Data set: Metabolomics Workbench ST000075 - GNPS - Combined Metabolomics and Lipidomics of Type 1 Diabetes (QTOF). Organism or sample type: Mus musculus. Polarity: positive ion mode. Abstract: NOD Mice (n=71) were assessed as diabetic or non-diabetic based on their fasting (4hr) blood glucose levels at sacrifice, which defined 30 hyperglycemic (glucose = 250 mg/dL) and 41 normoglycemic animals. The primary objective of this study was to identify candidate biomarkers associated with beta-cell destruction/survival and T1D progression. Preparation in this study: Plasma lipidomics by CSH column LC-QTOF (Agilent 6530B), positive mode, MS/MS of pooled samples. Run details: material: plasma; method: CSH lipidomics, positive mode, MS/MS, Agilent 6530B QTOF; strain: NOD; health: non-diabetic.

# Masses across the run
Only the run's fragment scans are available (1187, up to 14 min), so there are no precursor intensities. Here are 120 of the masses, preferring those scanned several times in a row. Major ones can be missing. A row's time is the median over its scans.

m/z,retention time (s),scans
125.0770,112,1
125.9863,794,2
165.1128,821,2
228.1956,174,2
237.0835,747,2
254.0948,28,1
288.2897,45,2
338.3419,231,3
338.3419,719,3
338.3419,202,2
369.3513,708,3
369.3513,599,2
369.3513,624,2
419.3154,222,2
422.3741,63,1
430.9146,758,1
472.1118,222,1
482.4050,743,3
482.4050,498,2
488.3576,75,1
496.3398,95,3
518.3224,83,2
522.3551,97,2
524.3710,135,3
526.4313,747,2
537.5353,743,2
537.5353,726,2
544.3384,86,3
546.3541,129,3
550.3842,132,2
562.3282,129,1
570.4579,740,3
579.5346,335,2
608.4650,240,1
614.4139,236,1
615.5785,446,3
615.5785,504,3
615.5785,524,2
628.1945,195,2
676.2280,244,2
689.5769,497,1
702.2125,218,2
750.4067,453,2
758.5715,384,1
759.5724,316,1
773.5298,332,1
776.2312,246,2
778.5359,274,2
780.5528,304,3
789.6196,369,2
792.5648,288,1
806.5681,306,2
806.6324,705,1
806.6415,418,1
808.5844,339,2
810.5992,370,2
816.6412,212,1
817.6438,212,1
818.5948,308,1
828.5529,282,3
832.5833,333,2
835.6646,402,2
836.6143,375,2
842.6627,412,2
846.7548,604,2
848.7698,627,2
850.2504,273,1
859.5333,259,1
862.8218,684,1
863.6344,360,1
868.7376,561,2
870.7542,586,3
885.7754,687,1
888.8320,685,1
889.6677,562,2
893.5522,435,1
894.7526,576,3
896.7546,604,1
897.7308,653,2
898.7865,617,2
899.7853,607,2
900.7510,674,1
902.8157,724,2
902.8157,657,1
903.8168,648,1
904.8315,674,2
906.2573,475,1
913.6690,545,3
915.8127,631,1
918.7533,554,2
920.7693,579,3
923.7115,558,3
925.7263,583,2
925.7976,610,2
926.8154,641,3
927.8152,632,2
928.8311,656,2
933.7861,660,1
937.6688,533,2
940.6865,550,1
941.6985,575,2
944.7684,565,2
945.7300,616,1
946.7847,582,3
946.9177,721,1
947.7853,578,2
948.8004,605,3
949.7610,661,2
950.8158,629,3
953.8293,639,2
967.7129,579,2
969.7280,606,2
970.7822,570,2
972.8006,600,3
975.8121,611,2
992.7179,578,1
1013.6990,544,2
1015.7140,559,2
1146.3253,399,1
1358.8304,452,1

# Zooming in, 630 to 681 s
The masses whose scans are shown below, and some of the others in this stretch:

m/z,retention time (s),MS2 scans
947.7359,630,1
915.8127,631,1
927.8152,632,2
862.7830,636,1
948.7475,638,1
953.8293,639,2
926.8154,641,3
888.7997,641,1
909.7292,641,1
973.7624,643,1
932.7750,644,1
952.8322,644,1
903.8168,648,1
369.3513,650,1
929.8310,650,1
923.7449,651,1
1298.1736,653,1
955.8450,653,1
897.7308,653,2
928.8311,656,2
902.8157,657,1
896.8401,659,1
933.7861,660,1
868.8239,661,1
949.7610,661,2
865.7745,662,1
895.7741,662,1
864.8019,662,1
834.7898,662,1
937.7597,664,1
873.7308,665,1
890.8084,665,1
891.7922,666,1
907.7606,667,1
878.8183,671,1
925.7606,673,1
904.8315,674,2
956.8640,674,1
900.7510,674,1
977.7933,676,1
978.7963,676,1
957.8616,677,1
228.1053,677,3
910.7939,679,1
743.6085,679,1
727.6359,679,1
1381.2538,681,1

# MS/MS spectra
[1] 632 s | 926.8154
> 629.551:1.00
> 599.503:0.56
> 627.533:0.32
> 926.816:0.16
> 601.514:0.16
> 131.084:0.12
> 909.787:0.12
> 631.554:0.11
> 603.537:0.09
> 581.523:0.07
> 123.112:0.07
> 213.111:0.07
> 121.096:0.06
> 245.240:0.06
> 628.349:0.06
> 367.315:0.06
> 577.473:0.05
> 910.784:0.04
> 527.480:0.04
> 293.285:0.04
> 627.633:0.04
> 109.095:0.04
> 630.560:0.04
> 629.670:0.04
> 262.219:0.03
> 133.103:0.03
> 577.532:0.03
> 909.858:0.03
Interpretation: Fragments: 909.787 C59H105O6+, 629.551 C41H73O4+, 627.533 C41H71O4+, 603.537 C39H71O4+, 599.503 C39H67O4+, 213.111 C11H17O4+. triacylglycerol; TG 56:5; C59H104O6; [M+NH4]+.

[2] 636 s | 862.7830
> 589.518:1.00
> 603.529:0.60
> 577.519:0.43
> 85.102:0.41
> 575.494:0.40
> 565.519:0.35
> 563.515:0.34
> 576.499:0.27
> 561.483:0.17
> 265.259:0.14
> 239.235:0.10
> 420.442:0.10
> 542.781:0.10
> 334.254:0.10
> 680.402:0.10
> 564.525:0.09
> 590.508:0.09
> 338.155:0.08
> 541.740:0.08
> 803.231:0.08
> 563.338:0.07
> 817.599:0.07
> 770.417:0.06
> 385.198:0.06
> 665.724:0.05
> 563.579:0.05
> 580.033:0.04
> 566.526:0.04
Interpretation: The ion is C54H104NO6+.

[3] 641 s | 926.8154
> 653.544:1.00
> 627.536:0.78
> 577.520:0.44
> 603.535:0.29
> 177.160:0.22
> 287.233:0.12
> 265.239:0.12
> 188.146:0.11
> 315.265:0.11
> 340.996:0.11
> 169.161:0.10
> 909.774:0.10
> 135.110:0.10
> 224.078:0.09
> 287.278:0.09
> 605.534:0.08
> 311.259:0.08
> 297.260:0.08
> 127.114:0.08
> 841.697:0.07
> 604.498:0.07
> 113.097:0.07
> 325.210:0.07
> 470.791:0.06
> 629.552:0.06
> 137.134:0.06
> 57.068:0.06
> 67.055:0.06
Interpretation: Assigned ions: 627.536 C41H71O4+, 603.535 C39H71O4+, 577.520 C37H69O4+. triacylglycerol; TG 56:5; C59H104O6; [M+NH4]+.

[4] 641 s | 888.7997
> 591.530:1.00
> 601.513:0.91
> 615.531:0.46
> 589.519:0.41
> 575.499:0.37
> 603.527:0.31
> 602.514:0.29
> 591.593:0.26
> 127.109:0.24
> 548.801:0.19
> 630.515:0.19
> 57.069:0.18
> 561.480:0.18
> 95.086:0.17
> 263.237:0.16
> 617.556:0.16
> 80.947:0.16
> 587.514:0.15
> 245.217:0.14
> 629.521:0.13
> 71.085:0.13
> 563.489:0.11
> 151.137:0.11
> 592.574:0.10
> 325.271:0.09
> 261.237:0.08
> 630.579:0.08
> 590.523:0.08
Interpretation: Peaks explained: 615.531 C40H71O4+, 589.519 C38H69O4+, 263.237 C18H31O+, 95.086 C7H11+, 71.085 C5H11+, 57.069 C4H9+. The ion is C56H106NO6+.

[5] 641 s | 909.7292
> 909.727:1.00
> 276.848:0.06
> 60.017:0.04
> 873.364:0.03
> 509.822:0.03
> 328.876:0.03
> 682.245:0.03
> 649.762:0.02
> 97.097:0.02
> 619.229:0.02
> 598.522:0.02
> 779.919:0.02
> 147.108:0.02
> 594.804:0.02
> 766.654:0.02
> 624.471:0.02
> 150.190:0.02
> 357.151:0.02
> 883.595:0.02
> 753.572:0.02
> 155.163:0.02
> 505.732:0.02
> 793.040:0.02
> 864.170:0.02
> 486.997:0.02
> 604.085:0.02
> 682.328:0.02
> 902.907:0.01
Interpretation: The ion is C56H102KO6+. Another ion of the same compound would help confirm this.

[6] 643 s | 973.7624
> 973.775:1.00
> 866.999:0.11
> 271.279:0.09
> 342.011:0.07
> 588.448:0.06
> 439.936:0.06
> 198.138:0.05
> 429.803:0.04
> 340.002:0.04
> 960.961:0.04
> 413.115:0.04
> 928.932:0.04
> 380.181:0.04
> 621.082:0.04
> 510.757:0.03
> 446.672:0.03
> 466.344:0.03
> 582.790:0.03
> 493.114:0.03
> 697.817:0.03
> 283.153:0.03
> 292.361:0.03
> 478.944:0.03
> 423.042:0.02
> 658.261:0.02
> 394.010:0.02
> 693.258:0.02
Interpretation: The ion is C61H106KO6+. Another ion of the same compound would help confirm this.

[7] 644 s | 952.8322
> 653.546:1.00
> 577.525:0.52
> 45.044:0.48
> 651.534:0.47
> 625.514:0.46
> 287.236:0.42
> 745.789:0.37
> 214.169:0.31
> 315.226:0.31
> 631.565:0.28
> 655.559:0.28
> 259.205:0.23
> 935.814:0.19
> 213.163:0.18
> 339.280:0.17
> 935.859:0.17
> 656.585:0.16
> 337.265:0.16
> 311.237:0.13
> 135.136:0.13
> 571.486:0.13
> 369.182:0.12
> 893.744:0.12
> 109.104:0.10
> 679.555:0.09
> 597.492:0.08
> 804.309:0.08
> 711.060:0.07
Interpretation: Fragment formulas: 653.546 C43H73O4+, 651.534 C43H71O4+. triacylglycerol; TG 58:6; C61H106O6; [M+NH4]+.

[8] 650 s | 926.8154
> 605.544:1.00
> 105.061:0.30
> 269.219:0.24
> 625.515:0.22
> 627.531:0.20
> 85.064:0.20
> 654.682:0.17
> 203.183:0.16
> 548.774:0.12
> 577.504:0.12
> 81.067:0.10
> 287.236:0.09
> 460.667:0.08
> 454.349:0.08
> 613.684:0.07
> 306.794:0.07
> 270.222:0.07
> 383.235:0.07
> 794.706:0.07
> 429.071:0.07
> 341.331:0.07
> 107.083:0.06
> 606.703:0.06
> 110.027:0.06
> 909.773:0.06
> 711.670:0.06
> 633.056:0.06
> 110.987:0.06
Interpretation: Fragment formulas: 627.531 C41H71O4+, 85.064 C5H9O+. The ion is C59H108NO6+. Much of the strong signal is not assigned to this ion.

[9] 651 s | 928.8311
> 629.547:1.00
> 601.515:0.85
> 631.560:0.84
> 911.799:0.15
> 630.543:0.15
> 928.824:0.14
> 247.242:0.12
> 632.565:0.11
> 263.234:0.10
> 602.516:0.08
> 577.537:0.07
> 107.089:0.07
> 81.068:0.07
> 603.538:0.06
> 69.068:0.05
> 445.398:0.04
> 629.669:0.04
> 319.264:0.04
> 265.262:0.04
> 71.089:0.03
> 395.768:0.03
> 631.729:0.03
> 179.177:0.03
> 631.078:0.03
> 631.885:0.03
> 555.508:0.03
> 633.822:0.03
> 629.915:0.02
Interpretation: Assigned product ions: 630.543 C40H72NO4+, 629.547 C41H73O4+, 319.264 C21H35O2+, 247.242 C18H31+. Lipid: TG 56:4 (C59H106O6, [M+NH4]+).

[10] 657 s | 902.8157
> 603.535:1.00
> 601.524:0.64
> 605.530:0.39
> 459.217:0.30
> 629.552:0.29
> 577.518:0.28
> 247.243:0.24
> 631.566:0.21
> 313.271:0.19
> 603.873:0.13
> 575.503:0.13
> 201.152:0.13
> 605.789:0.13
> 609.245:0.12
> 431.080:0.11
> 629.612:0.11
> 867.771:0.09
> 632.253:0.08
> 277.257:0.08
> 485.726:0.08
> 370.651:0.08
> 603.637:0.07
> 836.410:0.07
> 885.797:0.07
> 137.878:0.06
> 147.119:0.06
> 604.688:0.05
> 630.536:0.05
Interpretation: Lipid: TG 54:3 (C57H104O6, [M+NH4]+). Sum composition; the individual chains are not resolved.

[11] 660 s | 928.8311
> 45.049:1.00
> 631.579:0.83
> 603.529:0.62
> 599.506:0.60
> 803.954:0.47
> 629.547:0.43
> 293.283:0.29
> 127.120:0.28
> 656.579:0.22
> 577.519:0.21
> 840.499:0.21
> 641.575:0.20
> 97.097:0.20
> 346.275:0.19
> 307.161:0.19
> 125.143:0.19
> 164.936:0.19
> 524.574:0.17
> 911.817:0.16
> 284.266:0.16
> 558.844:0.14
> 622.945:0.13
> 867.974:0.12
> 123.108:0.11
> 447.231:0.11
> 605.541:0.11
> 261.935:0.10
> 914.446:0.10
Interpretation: Fragment formulas: 629.547 C41H73O4+, 599.506 C39H67O4+, 293.283 C20H37O+. The ion is C59H110NO6+.

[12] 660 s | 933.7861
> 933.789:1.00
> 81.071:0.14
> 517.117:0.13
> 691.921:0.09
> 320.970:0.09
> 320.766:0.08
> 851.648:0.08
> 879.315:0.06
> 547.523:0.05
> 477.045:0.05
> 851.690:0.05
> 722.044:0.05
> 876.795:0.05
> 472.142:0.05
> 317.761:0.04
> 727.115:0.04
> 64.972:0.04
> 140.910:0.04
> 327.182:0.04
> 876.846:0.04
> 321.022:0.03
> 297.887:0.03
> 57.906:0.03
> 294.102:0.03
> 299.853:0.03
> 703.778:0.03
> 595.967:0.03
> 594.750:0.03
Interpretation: Comes out with scan 9, and together they fit one molecule, C59H106O6, as [M+NH4]+ there and [M+Na]+ here. The ion is then C59H106NaO6+.

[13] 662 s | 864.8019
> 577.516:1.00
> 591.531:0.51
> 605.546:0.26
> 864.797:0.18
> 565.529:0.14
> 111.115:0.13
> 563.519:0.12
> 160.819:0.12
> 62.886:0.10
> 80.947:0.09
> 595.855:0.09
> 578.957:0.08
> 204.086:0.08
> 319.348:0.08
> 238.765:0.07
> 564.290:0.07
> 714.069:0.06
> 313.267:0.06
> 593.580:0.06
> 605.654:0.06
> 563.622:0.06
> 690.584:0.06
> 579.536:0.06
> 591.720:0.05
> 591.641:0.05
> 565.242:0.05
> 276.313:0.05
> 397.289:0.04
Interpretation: Assigned product ions: 579.536 C37H71O4+, 577.516 C37H69O4+, 204.086 C8H14NO5+. Level 3: TG 51:1 | C54H102O6 | [M+NH4]+.

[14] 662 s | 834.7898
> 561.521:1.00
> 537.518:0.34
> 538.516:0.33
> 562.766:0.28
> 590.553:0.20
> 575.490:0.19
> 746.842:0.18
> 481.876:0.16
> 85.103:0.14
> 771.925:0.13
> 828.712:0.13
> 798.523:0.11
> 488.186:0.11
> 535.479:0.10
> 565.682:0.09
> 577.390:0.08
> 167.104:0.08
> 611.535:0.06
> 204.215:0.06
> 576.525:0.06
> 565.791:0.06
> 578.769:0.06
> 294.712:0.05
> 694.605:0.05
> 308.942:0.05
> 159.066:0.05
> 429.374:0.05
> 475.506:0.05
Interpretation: Fragments: 561.521 C37H69O3+, 538.516 C34H68NO3+, 159.066 C7H11O4+. The ion is C53H104NO5+.

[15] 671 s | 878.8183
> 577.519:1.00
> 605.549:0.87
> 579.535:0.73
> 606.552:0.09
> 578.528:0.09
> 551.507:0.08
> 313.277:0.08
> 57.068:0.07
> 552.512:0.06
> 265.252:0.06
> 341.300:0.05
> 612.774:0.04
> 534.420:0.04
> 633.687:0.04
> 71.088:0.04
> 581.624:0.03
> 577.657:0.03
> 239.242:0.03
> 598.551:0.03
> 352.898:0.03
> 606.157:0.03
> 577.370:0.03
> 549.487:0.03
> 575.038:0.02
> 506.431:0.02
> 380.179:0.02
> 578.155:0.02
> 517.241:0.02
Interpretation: Assigned product ions: 605.549 C39H73O4+, 577.519 C37H69O4+. [M+NH4]+ of TG 52:1, C55H104O6 (rule-based lipid annotation).

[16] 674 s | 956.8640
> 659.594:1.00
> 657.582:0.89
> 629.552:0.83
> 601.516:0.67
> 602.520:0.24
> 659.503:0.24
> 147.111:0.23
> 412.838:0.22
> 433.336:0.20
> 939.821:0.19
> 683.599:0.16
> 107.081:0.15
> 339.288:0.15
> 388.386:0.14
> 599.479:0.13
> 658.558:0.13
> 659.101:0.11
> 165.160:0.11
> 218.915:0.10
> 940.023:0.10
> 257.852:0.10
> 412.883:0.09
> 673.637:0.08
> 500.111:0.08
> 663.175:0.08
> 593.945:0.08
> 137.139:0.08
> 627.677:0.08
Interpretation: Assigned ions: 659.594 C43H79O4+, 657.582 C43H77O4+, 629.552 C41H73O4+. Lipid: TG 58:4 (C61H110O6, [M+NH4]+).

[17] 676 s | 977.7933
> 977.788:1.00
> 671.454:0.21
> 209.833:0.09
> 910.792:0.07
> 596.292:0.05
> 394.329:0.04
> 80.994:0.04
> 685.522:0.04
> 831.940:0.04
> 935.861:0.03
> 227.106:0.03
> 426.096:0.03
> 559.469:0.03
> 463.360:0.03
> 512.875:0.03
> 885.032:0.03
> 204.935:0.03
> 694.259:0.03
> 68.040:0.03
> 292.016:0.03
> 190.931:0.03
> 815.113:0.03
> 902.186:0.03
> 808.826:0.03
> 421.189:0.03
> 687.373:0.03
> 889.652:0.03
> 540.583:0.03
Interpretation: Comes out with scan 16, and the two masses fit one molecule, C61H110O6, as [M+NH4]+ there and [M+K]+ here. That would make the ion C61H110KO6+.

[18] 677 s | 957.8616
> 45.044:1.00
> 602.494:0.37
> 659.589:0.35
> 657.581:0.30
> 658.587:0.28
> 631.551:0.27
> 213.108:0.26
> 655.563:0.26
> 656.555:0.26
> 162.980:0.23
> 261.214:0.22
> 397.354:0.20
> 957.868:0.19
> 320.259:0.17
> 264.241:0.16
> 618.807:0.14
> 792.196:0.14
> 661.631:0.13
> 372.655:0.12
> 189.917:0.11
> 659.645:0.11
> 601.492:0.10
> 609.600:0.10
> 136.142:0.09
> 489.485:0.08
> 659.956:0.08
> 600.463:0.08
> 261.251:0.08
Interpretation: Best ion formula, uncertain: C61H114NO6+. The selected precursor is its M+1 isotope peak.

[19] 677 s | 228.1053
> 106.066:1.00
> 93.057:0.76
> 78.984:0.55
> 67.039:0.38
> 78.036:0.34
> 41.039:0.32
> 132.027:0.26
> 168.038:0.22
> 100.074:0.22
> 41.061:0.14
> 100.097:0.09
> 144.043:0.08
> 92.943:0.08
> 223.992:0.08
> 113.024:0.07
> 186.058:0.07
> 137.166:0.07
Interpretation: C11H18NO2S+; most likely C11H17NO2S as [M+H]+. No structure assigned. This scan alone may not settle the call.

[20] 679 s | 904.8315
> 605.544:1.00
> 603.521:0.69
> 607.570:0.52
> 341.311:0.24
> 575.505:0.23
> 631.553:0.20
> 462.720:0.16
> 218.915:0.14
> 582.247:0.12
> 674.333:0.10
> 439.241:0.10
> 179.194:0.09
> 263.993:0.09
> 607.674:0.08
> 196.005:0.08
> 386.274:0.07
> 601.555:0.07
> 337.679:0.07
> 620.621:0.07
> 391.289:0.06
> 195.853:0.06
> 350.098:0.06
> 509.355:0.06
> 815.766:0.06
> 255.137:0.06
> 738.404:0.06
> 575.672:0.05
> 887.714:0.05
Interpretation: Assigned ions: 607.674 C42H87O+, 575.505 C37H67O4+. The ion is C57H110NO6+.

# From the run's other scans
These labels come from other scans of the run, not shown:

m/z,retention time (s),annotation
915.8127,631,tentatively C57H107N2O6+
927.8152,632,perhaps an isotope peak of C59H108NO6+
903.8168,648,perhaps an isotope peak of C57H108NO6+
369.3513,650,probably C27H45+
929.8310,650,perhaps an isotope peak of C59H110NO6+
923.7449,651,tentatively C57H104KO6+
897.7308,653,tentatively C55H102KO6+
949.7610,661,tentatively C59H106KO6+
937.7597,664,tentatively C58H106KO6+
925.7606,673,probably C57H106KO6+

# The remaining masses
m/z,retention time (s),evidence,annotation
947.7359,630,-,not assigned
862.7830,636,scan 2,C54H104NO6+
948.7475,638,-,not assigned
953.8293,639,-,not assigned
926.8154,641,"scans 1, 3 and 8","TG 56:5, C59H104O6 [M+NH4]+"
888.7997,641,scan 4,probably C56H106NO6+
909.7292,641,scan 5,probably C56H102KO6+
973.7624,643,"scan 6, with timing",probably [M+K]+ of the molecule that gives 952.8322 (TG 58:6)
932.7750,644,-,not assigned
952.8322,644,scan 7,"TG 58:6, C61H106O6 [M+NH4]+"
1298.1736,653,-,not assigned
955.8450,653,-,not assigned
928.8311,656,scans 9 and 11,"TG 56:4, C59H106O6 [M+NH4]+"
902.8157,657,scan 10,"TG 54:3, C57H104O6 [M+NH4]+"
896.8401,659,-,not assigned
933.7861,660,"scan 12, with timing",probably [M+Na]+ of the molecule that gives 928.8311 (TG 56:4)
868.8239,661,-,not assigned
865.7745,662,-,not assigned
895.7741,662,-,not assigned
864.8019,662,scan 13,"TG 51:1, C54H102O6 [M+NH4]+"
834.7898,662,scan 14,probably C53H104NO5+
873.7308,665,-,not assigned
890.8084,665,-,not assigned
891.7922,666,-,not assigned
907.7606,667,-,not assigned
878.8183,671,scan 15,"TG 52:1, C55H104O6 [M+NH4]+"
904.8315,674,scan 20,probably C57H110NO6+
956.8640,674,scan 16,"TG 58:4, C61H110O6 [M+NH4]+"
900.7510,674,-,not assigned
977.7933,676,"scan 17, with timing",probably [M+K]+ of the molecule that gives 956.8640 (TG 58:4)
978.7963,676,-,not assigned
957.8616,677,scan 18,perhaps an isotope peak of C61H114NO6+
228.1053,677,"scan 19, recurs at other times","probably C11H17NO2S [M+H]+ (perhaps background, or a peak's tail)"
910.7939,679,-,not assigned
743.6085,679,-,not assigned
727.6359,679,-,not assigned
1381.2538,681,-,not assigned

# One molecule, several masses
- At 644 s, 2 masses probably come from one molecule, TG 58:6 (C61H106O6): 952.8322 [M+NH4]+ and 973.7624 [M+K]+.
- At 656 s, 2 masses probably come from one molecule, TG 56:4 (C59H106O6): 928.8311 [M+NH4]+ and 933.7861 [M+Na]+.
- At 674 s, 2 masses probably come from one molecule, TG 58:4 (C61H110O6): 956.8640 [M+NH4]+ and 977.7933 [M+K]+.